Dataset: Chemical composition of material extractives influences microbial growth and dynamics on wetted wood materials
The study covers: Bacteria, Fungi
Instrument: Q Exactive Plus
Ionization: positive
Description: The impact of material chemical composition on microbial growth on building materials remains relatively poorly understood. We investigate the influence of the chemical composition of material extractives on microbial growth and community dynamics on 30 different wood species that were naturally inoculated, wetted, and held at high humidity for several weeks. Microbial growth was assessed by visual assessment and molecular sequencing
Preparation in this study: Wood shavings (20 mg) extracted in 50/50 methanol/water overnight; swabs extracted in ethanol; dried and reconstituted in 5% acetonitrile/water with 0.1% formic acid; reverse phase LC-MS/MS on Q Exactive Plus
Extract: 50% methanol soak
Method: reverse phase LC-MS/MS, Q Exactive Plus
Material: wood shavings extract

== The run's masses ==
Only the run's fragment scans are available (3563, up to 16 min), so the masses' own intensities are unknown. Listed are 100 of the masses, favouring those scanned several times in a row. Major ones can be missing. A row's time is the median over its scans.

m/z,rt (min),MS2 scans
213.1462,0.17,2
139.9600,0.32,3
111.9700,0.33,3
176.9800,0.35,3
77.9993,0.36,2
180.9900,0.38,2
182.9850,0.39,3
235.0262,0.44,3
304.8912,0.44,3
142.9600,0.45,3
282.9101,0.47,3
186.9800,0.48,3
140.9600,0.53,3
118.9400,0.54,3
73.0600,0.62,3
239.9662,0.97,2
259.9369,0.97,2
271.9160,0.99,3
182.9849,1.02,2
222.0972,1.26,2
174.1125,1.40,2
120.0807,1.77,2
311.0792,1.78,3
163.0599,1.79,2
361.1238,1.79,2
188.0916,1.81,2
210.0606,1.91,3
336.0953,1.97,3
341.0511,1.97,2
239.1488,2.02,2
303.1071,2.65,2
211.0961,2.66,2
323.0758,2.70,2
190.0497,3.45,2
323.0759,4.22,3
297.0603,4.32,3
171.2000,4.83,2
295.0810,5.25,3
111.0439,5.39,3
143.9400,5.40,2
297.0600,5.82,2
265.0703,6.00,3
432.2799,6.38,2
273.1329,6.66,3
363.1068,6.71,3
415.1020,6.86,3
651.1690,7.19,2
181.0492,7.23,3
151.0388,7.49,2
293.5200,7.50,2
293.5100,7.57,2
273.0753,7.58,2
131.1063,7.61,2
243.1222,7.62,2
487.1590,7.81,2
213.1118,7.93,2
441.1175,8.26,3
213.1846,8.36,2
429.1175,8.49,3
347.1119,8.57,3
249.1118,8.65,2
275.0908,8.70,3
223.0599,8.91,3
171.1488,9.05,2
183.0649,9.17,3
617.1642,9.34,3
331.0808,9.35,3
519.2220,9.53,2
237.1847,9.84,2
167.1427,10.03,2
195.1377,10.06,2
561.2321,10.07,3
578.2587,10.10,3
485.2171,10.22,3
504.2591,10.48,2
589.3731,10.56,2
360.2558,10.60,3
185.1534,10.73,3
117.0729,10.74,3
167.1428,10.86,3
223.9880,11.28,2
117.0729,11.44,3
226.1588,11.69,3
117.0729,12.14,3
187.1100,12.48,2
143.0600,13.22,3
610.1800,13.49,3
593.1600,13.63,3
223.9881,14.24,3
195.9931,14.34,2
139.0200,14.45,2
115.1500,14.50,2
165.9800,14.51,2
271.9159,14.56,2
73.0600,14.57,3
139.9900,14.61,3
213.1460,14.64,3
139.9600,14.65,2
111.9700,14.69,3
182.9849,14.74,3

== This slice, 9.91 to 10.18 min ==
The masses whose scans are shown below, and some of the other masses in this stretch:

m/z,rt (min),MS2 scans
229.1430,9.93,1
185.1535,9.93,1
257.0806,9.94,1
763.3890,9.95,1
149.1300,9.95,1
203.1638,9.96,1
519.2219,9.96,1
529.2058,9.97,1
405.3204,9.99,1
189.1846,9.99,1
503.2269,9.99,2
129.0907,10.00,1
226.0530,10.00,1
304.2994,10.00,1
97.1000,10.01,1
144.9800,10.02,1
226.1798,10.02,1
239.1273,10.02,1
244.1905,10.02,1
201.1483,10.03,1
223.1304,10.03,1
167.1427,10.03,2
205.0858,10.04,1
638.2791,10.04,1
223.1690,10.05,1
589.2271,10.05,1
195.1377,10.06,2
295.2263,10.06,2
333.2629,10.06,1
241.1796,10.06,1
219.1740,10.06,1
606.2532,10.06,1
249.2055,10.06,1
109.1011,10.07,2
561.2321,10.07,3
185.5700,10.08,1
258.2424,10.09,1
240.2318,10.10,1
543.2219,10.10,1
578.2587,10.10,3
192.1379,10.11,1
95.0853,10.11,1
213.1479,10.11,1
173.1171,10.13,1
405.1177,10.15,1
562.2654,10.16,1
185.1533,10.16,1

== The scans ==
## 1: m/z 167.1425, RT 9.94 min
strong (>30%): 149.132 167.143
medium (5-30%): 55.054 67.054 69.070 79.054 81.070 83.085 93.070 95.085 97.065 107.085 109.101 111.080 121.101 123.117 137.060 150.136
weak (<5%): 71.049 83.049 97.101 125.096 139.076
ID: Ion formula C11H19O+; adduct and structure open. May be an in-source fragment.
Peaks:
- m/z 167.143 C11H19O+ (precursor)
- m/z 149.132 C11H17+ (loss of H2O)
- m/z 125.096 C8H13O+ (loss of C3H6)
- m/z 123.117 C9H15+ (loss of C2H4O)
- m/z 121.101 C9H13+ (loss of C2H6O)
- m/z 111.080 C7H11O+ (loss of C4H8)
- m/z 109.101 C8H13+ (loss of C3H6O)
- m/z 107.085 C8H11+ (loss of C3H8O)
- m/z 97.065 C6H9O+ (loss of C5H10)
- m/z 95.085 C7H11+ (loss of C4H8O)
- m/z 93.070 C7H9+ (loss of C4H10O)
- m/z 83.085 C6H11+ (loss of C5H8O)
- m/z 81.070 C6H9+ (loss of C5H10O)
- m/z 79.054 C6H7+ (loss of C5H12O)
- m/z 69.070 C5H9+ (loss of C6H10O)
- m/z 67.054 C5H7+
- m/z 55.054 C4H7+

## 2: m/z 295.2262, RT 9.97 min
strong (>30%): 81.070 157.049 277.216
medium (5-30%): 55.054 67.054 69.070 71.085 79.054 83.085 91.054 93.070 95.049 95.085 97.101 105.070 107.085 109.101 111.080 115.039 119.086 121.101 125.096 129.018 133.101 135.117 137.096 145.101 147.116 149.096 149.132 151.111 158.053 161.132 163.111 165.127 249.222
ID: Likely formula C18H30O3 ([M+H]+, ion C18H31O3+).
Peaks:
- m/z 277.216 C18H29O2+ (loss of H2O)
- m/z 249.222 C17H29O+ (loss of CH2O2)
- m/z 165.127 C11H17O+
- m/z 163.111 C11H15O+
- m/z 161.132 C12H17+
- m/z 151.111 C10H15O+
- m/z 149.132 C11H17+
- m/z 149.096 C10H13O+
- m/z 147.116 C11H15+
- m/z 145.101 C11H13+
- m/z 137.096 C9H13O+
- m/z 135.117 C10H15+
- m/z 133.101 C10H13+
- m/z 125.096 C8H13O+
- m/z 121.101 C9H13+
- m/z 119.086 C9H11+
- m/z 115.039 C5H7O3+
- m/z 111.080 C7H11O+
- m/z 109.101 C8H13+
- m/z 107.085 C8H11+
- m/z 105.070 C8H9+
- m/z 97.101 C7H13+
- m/z 95.085 C7H11+
- m/z 95.049 C6H7O+
- m/z 93.070 C7H9+
- m/z 91.054 C7H7+
- m/z 83.085 C6H11+
- m/z 81.070 C6H9+
- m/z 79.054 C6H7+
- m/z 71.085 C5H11+
- m/z 69.070 C5H9+
- m/z 67.054 C5H7+
- m/z 55.054 C4H7+

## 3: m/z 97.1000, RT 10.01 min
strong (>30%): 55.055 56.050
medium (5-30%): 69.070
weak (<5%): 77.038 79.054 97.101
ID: Mass differences fit C2H4 to 69.070. By mass alone: 69.070 C5H9+, 55.055 C4H7+.

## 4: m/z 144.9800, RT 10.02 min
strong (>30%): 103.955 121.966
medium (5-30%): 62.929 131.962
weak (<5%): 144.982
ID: Reads as inorganic or metal-containing ion.

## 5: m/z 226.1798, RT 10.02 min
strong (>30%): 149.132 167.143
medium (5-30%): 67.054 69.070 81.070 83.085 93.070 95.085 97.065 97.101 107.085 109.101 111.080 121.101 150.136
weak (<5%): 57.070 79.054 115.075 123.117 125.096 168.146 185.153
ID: Ion formula probably C13H24NO2+.
Peaks:
- m/z 185.153 C11H21O2+ (loss of C2H3N)
- m/z 167.143 C11H19O+ (loss of C2H5NO)
- m/z 149.132 C11H17+ (loss of C2H7NO2)
- m/z 125.096 C8H13O+
- m/z 121.101 C9H13+
- m/z 111.080 C7H11O+
- m/z 109.101 C8H13+
- m/z 107.085 C8H11+
- m/z 97.101 C7H13+
- m/z 97.065 C6H9O+
- m/z 95.085 C7H11+
- m/z 93.070 C7H9+
- m/z 83.085 C6H11+
- m/z 81.070 C6H9+
- m/z 79.054 C6H7+
- m/z 69.070 C5H9+
- m/z 67.054 C5H7+

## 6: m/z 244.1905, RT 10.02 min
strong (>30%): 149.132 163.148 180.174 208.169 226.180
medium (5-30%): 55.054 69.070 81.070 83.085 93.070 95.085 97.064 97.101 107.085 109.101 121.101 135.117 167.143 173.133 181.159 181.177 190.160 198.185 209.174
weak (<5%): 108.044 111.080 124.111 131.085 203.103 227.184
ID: Likely formula C13H25NO3 ([M+H]+, ion C13H26NO3+). Likely class: Fatty Acyls.
Ranked candidates for C13H25NO3 [M+H]+:
- 13-amino-13-oxotridecanoic acid, NC(=O)CCCCCCCCCCCC(=O)O (in silico) 0.21
- none of these 0.79
Peaks:
- m/z 226.180 C13H24NO2+ (loss of H2O)
- m/z 208.169 C13H22NO+ (loss of 2 H2O)
- m/z 198.185 C12H24NO+ (loss of CH2O2)
- m/z 190.160 C13H20N+ (loss of 3 H2O)
- m/z 181.159 C12H21O+ (loss of CH5NO2)
- m/z 180.174 C12H22N+ (loss of CH2O2 + H2O)
- m/z 173.133 C13H17+
- m/z 167.143 C11H19O+ (loss of C2H7NO2)
- m/z 163.148 C12H19+
- m/z 149.132 C11H17+
- m/z 135.117 C10H15+
- m/z 124.111 C8H14N+
- m/z 121.101 C9H13+
- m/z 109.101 C8H13+
- m/z 107.085 C8H11+
- m/z 97.101 C7H13+
- m/z 97.064 C6H9O+
- m/z 95.085 C7H11+
- m/z 93.070 C7H9+
- m/z 83.085 C6H11+
- m/z 81.070 C6H9+
- m/z 69.070 C5H9+
- m/z 55.054 C4H7+

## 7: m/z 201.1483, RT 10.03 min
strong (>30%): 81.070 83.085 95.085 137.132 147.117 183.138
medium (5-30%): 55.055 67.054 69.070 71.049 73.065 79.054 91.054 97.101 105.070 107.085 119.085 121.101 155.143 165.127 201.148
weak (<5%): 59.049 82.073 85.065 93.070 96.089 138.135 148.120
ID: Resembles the [M+H-H2O]+ spectrum of Brassylic acid (O=C(O)CCCCCCCCCCCC(=O)O, m/z 227.1642); the precursor differs by -C2H2. Ion formula C11H21O3+. The scaffold is a hypothesis.
Peaks:
- m/z 201.148 C11H21O3+ (precursor)
- m/z 183.138 C11H19O2+ (loss of H2O)
- m/z 165.127 C11H17O+ (loss of 2 H2O)
- m/z 155.143 C10H19O+ (loss of CH2O2)
- m/z 147.117 C11H15+ (loss of 3 H2O)
- m/z 137.132 C10H17+ (loss of CH2O2 + H2O)
- m/z 121.101 C9H13+
- m/z 119.085 C9H11+
- m/z 107.085 C8H11+
- m/z 105.070 C8H9+
- m/z 97.101 C7H13+
- m/z 95.085 C7H11+
- m/z 93.070 C7H9+
- m/z 91.054 C7H7+
- m/z 85.065 C5H9O+
- m/z 83.085 C6H11+
- m/z 81.070 C6H9+
- m/z 79.054 C6H7+
- m/z 73.065 C4H9O+
- m/z 71.049 C4H7O+
- m/z 69.070 C5H9+
- m/z 67.054 C5H7+
- m/z 59.049 C3H7O+
- m/z 55.055 C4H7+

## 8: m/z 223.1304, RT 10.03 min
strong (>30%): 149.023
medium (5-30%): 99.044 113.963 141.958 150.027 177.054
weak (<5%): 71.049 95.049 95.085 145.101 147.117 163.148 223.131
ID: Ion formula C11H20NaO3+; adduct and structure open. Another ion of the same compound would help confirm this. Some main peaks are unassigned, so the spectrum may be mixed.

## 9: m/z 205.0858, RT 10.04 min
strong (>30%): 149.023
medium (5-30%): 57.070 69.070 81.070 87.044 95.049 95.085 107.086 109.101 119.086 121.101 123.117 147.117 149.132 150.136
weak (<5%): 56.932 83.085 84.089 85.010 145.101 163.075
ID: Ion formula C12H13O3+; adduct and structure open.
Ranked candidates for C12H14O4 [M+H-H2O]+:
- Monobutyl phthalate, CCCCOC(=O)c1ccccc1C(=O)O 0.15
- none of these 0.85
Peaks:
- m/z 163.075 C10H11O2+ (loss of C2H2O)
- m/z 149.023 C8H5O3+ (loss of C4H8)
- m/z 121.101 C9H13+ (loss of C3O3)
- m/z 119.086 C9H11+ (loss of C3H2O3)
- m/z 107.086 C8H11+ (loss of C4H2O3)
- m/z 95.049 C6H7O+
- m/z 87.044 C4H7O2+
- m/z 81.070 C6H9+
- m/z 69.070 C5H9+
- m/z 57.070 C4H9+

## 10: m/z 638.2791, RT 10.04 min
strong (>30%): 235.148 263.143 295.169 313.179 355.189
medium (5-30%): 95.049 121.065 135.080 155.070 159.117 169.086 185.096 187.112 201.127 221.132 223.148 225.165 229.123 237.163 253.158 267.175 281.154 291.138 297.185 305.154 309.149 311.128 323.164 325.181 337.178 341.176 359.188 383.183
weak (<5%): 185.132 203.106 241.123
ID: Ion formula probably C31H44NO13+.
Peaks:
- m/z 383.183 C23H27O5+
- m/z 355.189 C22H27O4+
- m/z 341.176 C24H23NO+•
- m/z 337.178 C22H25O3+
- m/z 325.181 C21H25O3+
- m/z 323.164 C21H23O3+
- m/z 313.179 C20H25O3+
- m/z 311.128 C19H19O4+
- m/z 309.149 C20H21O3+
- m/z 305.154 C21H21O2+
- m/z 297.185 C20H25O2+
- m/z 295.169 C20H23O2+
- m/z 291.138 C20H19O2+
- m/z 281.154 C19H21O2+
- m/z 267.175 C19H23O+
- m/z 263.143 C19H19O+
- m/z 253.158 C18H21O+
- m/z 241.123 C16H17O2+
- m/z 237.163 C18H21+
- m/z 235.148 C18H19+
- m/z 229.123 C15H17O2+
- m/z 225.165 C17H21+
- m/z 223.148 C17H19+
- m/z 221.132 C17H17+
- m/z 203.106 C13H15O2+
- m/z 201.127 C14H17O+
- m/z 187.112 C13H15O+
- m/z 185.132 C14H17+
- m/z 185.096 C13H13O+
- m/z 169.086 C9H13O3+
- m/z 159.117 C12H15+
- m/z 155.070 C8H11O3+
- m/z 135.080 C9H11O+
- m/z 121.065 C8H9O+
- m/z 95.049 C6H7O+

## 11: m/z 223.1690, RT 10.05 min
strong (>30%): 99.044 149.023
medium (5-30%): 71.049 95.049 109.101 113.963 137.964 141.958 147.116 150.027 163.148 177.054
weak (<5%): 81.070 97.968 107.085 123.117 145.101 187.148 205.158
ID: Ion formula probably C14H23O2+. Some main peaks are unassigned, so the spectrum may be mixed.

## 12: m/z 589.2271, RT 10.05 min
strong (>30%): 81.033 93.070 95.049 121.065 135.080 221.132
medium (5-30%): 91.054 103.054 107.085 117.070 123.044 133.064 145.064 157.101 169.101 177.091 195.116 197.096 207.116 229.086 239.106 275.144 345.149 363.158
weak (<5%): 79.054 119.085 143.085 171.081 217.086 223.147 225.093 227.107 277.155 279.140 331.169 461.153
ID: Ion formula probably C30H37O12+.
Peaks:
- m/z 363.158 C23H23O4+
- m/z 345.149 C23H21O3+
- m/z 331.169 C23H23O2+
- m/z 275.144 C20H19O+
- m/z 239.106 C16H15O2+
- m/z 229.086 C14H13O3+
- m/z 227.107 C15H15O2+
- m/z 223.147 C17H19+
- m/z 221.132 C17H17+
- m/z 217.086 C13H13O3+
- m/z 207.116 C16H15+
- m/z 197.096 C14H13O+
- m/z 195.116 C15H15+
- m/z 177.091 C11H13O2+
- m/z 171.081 C12H11O+
- m/z 169.101 C13H13+
- m/z 157.101 C12H13+
- m/z 145.064 C10H9O+
- m/z 143.085 C11H11+
- m/z 135.080 C9H11O+
- m/z 133.064 C9H9O+
- m/z 123.044 C7H7O2+
- m/z 121.065 C8H9O+
- m/z 119.085 C9H11+
- m/z 117.070 C9H9+
- m/z 107.085 C8H11+
- m/z 103.054 C8H7+
- m/z 95.049 C6H7O+
- m/z 93.070 C7H9+
- m/z 91.054 C7H7+
- m/z 81.033 C5H5O+
- m/z 79.054 C6H7+

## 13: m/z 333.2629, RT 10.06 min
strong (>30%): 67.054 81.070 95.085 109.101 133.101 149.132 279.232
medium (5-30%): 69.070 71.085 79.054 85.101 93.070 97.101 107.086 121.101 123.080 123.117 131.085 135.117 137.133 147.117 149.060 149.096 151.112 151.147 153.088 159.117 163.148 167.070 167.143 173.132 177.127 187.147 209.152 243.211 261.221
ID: Likely formula C18H36O5 ([M+H]+, ion C18H37O5+).
Ranked candidates for C18H36O5 [M+H]+:
- CCCCCC(O)C(O)CC(O)CCCCCCCCC(=O)O (in silico) 0.05
- 9,10,13-trihydroxystearic acid, CCCCCC(O)CCC(O)C(O)CCCCCCCC(=O)O 0.04
- 9,12,13-trihydroxyoctadecanoic acid, CCCCCC(O)C(O)CCC(O)CCCCCCCC(=O)O (in silico) 0.03
- none of these 0.88
Peaks:
- m/z 279.232 C18H31O2+ (loss of 3 H2O)
- m/z 261.221 C18H29O+
- m/z 243.211 C18H27+
- m/z 177.127 C12H17O+
- m/z 173.132 C13H17+
- m/z 167.143 C11H19O+
- m/z 163.148 C12H19+
- m/z 159.117 C12H15+
- m/z 151.147 C11H19+
- m/z 151.112 C10H15O+
- m/z 149.132 C11H17+
- m/z 149.096 C10H13O+
- m/z 147.117 C11H15+
- m/z 137.133 C10H17+
- m/z 135.117 C10H15+
- m/z 133.101 C10H13+
- m/z 131.085 C10H11+
- m/z 123.117 C9H15+
- m/z 123.080 C8H11O+
- m/z 121.101 C9H13+
- m/z 109.101 C8H13+
- m/z 107.086 C8H11+
- m/z 97.101 C7H13+
- m/z 95.085 C7H11+
- m/z 93.070 C7H9+
- m/z 85.101 C6H13+
- m/z 81.070 C6H9+
- m/z 79.054 C6H7+
- m/z 71.085 C5H11+
- m/z 69.070 C5H9+
- m/z 67.054 C5H7+

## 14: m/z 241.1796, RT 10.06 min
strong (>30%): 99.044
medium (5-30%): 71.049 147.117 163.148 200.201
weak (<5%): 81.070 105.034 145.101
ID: Likely formula C14H24O3 ([M+H]+, ion C14H25O3+).
Peaks:
- m/z 163.148 C12H19+ (loss of C2H6O3)
- m/z 147.117 C11H15+
- m/z 99.044 C5H7O2+
- m/z 81.070 C6H9+
- m/z 71.049 C4H7O+

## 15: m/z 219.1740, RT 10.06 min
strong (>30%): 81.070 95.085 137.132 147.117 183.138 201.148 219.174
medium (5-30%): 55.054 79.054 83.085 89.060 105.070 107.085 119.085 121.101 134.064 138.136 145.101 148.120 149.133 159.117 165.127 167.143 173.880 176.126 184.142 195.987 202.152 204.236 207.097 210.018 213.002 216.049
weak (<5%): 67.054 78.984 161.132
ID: Ion formula C15H23O+; adduct and structure open.
Peaks:
- m/z 219.174 C15H23O+ (precursor)
- m/z 167.143 C11H19O+ (loss of C4H4)
- m/z 165.127 C11H17O+ (loss of C4H6)
- m/z 161.132 C12H17+ (loss of C3H6O)
- m/z 159.117 C12H15+ (loss of C3H8O)
- m/z 149.133 C11H17+ (loss of C4H6O)
- m/z 147.117 C11H15+ (loss of C4H8O)
- m/z 145.101 C11H13+ (loss of C4H10O)
- m/z 137.132 C10H17+ (loss of C5H6O)
- m/z 121.101 C9H13+ (loss of C6H10O)
- m/z 119.085 C9H11+
- m/z 107.085 C8H11+
- m/z 105.070 C8H9+
- m/z 95.085 C7H11+
- m/z 83.085 C6H11+
- m/z 81.070 C6H9+
- m/z 79.054 C6H7+
- m/z 67.054 C5H7+
- m/z 55.054 C4H7+

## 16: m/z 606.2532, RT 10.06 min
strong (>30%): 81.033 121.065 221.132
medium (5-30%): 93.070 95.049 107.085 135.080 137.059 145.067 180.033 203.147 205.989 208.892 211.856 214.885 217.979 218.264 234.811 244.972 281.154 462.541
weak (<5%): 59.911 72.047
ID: By mass alone: 121.065 C8H9O+, 107.085 C8H11+, 95.049 C6H7O+, 93.070 C7H9+.

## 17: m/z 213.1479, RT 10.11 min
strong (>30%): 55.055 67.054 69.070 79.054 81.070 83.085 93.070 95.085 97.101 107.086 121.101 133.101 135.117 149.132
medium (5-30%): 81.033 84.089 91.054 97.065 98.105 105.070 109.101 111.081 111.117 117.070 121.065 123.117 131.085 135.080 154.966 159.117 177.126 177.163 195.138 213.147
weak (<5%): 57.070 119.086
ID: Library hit: Dodecanedioic acid; C12H22O4; [M+H-H2O]+; O=C(O)CCCCCCCCCCC(=O)O. The spectrum does not place double bonds or branches.
Peaks:
- m/z 213.147 C12H21O3+ (precursor)
- m/z 159.117 C12H15+ (loss of 3 H2O)
- m/z 149.132 C11H17+ (loss of CH2O2 + H2O)
- m/z 135.117 C10H15+ (loss of C2H6O3)
- m/z 133.101 C10H13+
- m/z 131.085 C10H11+
- m/z 123.117 C9H15+ (loss of C3H6O3)
- m/z 121.101 C9H13+ (loss of C3H8O3)
- m/z 117.070 C9H9+
- m/z 111.081 C7H11O+
- m/z 109.101 C8H13+
- m/z 107.086 C8H11+
- m/z 105.070 C8H9+
- m/z 97.101 C7H13+
- m/z 97.065 C6H9O+
- m/z 95.085 C7H11+
- m/z 93.070 C7H9+
- m/z 91.054 C7H7+
- m/z 83.085 C6H11+
- m/z 81.070 C6H9+
- m/z 79.054 C6H7+
- m/z 69.070 C5H9+
- m/z 67.054 C5H7+
- m/z 57.070 C4H9+
- m/z 55.055 C4H7+

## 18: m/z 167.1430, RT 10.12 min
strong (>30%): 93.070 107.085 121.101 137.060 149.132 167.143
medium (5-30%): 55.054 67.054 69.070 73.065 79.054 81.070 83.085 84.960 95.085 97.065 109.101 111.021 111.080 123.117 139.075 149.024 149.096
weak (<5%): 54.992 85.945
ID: Likely formula C11H18O ([M+H]+, ion C11H19O+).
Peaks:
- m/z 167.143 C11H19O+ (precursor)
- m/z 149.132 C11H17+ (loss of H2O)
- m/z 123.117 C9H15+ (loss of C2H4O)
- m/z 121.101 C9H13+ (loss of C2H6O)
- m/z 111.080 C7H11O+ (loss of C4H8)
- m/z 109.101 C8H13+ (loss of C3H6O)
- m/z 107.085 C8H11+ (loss of C3H8O)
- m/z 97.065 C6H9O+ (loss of C5H10)
- m/z 95.085 C7H11+ (loss of C4H8O)
- m/z 93.070 C7H9+ (loss of C4H10O)
- m/z 83.085 C6H11+ (loss of C5H8O)
- m/z 81.070 C6H9+ (loss of C5H10O)
- m/z 79.054 C6H7+ (loss of C5H12O)
- m/z 73.065 C4H9O+ (loss of C7H10)
- m/z 69.070 C5H9+ (loss of C6H10O)
- m/z 67.054 C5H7+
- m/z 55.054 C4H7+

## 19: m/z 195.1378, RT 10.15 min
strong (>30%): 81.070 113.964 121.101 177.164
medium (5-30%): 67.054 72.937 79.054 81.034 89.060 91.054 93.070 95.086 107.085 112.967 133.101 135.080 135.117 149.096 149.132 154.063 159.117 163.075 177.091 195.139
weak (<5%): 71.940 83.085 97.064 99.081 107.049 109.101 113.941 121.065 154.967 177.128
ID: Comes out with scan 17, and the two masses fit one molecule, C12H22O4, as [M+H-H2O]+ there and [M+H-2H2O]+ here. The ion is then C12H19O2+.
Peaks:
- m/z 195.139 C12H19O2+ (precursor)
- m/z 159.117 C12H15+ (loss of 2 H2O)
- m/z 149.132 C11H17+ (loss of CH2O2)
- m/z 149.096 C10H13O+ (loss of C2H6O)
- m/z 135.117 C10H15+ (loss of C2H4O2)
- m/z 135.080 C9H11O+ (loss of C3H8O)
- m/z 133.101 C10H13+ (loss of C2H6O2)
- m/z 121.101 C9H13+ (loss of C3H6O2)
- m/z 107.085 C8H11+ (loss of C4H8O2)
- m/z 95.086 C7H11+
- m/z 93.070 C7H9+
- m/z 91.054 C7H7+
- m/z 81.070 C6H9+
- m/z 81.034 C5H5O+
- m/z 79.054 C6H7+
- m/z 67.054 C5H7+

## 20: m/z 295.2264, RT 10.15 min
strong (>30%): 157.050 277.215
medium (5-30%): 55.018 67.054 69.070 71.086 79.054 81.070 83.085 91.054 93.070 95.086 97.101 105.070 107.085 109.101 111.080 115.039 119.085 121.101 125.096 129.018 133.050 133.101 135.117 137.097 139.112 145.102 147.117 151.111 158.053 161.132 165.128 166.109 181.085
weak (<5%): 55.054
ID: Ion formula probably C18H31O3+.
Peaks:
- m/z 277.215 C18H29O2+ (loss of H2O)
- m/z 181.085 C10H13O3+
- m/z 165.128 C11H17O+
- m/z 161.132 C12H17+
- m/z 151.111 C10H15O+
- m/z 147.117 C11H15+
- m/z 145.102 C11H13+
- m/z 139.112 C9H15O+
- m/z 137.097 C9H13O+
- m/z 135.117 C10H15+
- m/z 133.101 C10H13+
- m/z 125.096 C8H13O+
- m/z 121.101 C9H13+
- m/z 119.085 C9H11+
- m/z 115.039 C5H7O3+
- m/z 111.080 C7H11O+
- m/z 109.101 C8H13+
- m/z 107.085 C8H11+
- m/z 105.070 C8H9+
- m/z 97.101 C7H13+
- m/z 95.086 C7H11+
- m/z 93.070 C7H9+
- m/z 91.054 C7H7+
- m/z 83.085 C6H11+
- m/z 81.070 C6H9+
- m/z 79.054 C6H7+
- m/z 71.086 C5H11+
- m/z 69.070 C5H9+
- m/z 67.054 C5H7+
- m/z 55.054 C4H7+
- m/z 55.018 C3H3O+

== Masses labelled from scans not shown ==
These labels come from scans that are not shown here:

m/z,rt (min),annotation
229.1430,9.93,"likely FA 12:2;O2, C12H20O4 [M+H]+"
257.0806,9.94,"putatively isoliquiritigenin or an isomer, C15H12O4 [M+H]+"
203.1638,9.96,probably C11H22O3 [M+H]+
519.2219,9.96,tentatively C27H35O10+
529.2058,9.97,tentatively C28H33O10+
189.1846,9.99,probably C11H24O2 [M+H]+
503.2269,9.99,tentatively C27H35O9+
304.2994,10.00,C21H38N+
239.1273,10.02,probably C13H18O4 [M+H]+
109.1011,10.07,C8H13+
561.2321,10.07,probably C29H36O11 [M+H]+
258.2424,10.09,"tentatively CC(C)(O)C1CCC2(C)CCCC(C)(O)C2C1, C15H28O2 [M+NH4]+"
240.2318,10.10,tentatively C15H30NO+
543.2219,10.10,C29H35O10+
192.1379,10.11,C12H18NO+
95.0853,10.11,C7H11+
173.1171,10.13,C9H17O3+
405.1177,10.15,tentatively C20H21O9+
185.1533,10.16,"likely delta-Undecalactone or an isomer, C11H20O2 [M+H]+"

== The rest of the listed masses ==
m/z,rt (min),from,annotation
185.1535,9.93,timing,probably [M+H-H2O]+ of the molecule that gives 203.1638 (C11H22O3)
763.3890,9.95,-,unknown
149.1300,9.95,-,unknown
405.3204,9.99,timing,probably [2M+H]+ of the molecule that gives 203.1638 (C11H22O3)
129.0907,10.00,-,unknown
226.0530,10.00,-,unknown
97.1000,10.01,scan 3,unknown
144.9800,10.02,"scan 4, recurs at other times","probably an inorganic or metal-containing ion (perhaps background, or a peak's tail)"
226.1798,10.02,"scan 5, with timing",probably [M+H-H2O]+ of the molecule that gives 244.1905 (C13H25NO3)
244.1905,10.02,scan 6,probably C13H25NO3 [M+H]+
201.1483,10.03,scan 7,C11H21O3+
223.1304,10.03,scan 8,probably C11H20NaO3+ (the spectrum may be mixed)
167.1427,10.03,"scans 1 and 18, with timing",probably [M+H-2H2O]+ of the molecule that gives 203.1638 (C11H22O3)
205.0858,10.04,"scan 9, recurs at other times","C12H13O3+ (perhaps background, or a peak's tail)"
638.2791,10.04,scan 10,tentatively C31H44NO13+
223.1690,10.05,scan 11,tentatively C14H23O2+ (the spectrum may be mixed)
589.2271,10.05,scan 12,tentatively C30H37O12+
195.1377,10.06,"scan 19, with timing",probably [M+H-2H2O]+ of the molecule that gives 213.1479 (putatively Dodecanedioic acid or an isomer)
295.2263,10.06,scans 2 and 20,probably C18H30O3 [M+H]+
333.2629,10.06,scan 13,probably C18H36O5 [M+H]+
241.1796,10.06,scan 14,probably C14H24O3 [M+H]+
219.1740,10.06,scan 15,C15H23O+
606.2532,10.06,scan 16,unknown
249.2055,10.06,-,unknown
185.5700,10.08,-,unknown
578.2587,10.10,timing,probably [M+NH4]+ of the molecule that gives 561.2321 (C29H36O11)
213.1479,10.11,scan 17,"putatively Dodecanedioic acid or an isomer, C12H22O4 [M+H-H2O]+"
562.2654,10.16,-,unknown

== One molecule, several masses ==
- At 9.96 min, 4 masses probably come from one molecule, C11H22O3: 203.1638 [M+H]+, 185.1535 [M+H-H2O]+, 167.1427 [M+H-2H2O]+ and 405.3204 [2M+H]+.
- At 10.02 min, 2 masses probably come from one molecule, C13H25NO3: 244.1905 [M+H]+ and 226.1798 [M+H-H2O]+.
- At 10.07 min, 2 masses probably come from one molecule, C29H36O11: 561.2321 [M+H]+ and 578.2587 [M+NH4]+.
- At 10.11 min, 2 masses probably come from one molecule, putatively Dodecanedioic acid or an isomer (C12H22O4): 213.1479 [M+H-H2O]+ and 195.1377 [M+H-2H2O]+.